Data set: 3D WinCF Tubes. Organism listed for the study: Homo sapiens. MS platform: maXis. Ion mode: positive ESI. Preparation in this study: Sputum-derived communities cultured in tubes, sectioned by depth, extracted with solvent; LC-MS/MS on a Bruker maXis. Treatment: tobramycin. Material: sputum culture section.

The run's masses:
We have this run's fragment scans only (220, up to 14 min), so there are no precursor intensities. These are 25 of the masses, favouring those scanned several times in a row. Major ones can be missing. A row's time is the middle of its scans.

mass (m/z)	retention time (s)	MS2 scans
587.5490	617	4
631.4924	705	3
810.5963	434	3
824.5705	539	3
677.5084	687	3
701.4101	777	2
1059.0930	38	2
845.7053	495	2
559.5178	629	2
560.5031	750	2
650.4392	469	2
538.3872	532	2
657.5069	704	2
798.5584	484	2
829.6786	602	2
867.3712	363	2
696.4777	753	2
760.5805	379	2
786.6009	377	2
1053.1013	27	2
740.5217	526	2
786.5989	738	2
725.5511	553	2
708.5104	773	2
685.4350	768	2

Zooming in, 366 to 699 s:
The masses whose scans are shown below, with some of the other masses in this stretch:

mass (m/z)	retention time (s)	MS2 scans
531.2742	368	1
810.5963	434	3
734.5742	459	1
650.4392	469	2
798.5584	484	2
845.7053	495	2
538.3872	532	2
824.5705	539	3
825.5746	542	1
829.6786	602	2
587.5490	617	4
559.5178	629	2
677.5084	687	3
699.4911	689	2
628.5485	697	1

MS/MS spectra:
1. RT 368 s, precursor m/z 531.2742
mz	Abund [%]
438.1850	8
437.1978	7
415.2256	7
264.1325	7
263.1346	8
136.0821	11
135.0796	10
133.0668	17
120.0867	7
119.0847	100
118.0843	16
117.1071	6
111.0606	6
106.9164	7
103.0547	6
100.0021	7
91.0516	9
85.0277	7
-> Small ions: 103.0547 C8H7+, 100.0021 C3H2NO3+. No confident formula. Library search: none.

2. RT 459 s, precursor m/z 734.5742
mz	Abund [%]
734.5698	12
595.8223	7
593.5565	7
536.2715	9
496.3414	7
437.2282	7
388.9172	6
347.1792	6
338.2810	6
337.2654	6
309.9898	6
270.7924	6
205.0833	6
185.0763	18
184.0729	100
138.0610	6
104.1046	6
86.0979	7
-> Tentative composition C40H81NO8P+. Confidence 0.76.
Assigned peaks: 437.2282 = C20H38O8P+; 496.3414 = C24H51NO7P+; 734.5698 = precursor

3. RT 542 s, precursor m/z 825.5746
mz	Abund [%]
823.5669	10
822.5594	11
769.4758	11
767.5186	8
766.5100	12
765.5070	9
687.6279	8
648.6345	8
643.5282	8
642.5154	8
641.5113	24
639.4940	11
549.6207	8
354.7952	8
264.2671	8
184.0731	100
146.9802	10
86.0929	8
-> Tentative composition C45H82N2O9P+.
Assigned peaks: 264.2671 = C18H34N+; 765.5070 = C43H74O9P+; 767.5186 = C43H76O9P+

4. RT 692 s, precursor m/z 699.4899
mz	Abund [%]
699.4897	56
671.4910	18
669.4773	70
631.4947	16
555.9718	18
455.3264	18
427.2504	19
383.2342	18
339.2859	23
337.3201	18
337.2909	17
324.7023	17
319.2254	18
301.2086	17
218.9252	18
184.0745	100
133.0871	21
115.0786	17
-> Neutral losses: CO to 671.4910, CH2O to 669.4773. No confident formula. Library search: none.

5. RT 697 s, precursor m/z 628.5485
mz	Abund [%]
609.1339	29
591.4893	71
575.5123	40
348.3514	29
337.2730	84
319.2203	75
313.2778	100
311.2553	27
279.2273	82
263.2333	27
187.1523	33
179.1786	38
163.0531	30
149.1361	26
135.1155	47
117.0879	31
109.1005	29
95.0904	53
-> Tentative composition C37H74NO6+. Some main peaks are unassigned, so the spectrum may be mixed.

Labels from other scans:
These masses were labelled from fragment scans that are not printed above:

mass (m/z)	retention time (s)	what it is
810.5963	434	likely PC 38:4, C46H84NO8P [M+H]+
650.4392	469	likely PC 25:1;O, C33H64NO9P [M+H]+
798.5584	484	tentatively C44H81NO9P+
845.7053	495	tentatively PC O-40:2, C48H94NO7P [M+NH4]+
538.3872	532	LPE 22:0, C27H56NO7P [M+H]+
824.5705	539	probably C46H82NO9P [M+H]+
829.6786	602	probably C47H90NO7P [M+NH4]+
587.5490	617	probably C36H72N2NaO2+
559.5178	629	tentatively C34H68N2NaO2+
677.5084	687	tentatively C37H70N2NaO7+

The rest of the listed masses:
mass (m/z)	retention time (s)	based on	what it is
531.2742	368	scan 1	unlabelled
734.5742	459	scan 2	tentatively C40H81NO8P+
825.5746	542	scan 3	tentatively C45H82N2O9P+
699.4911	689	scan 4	unlabelled
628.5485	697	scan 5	tentatively C37H74NO6+ (the spectrum may be mixed)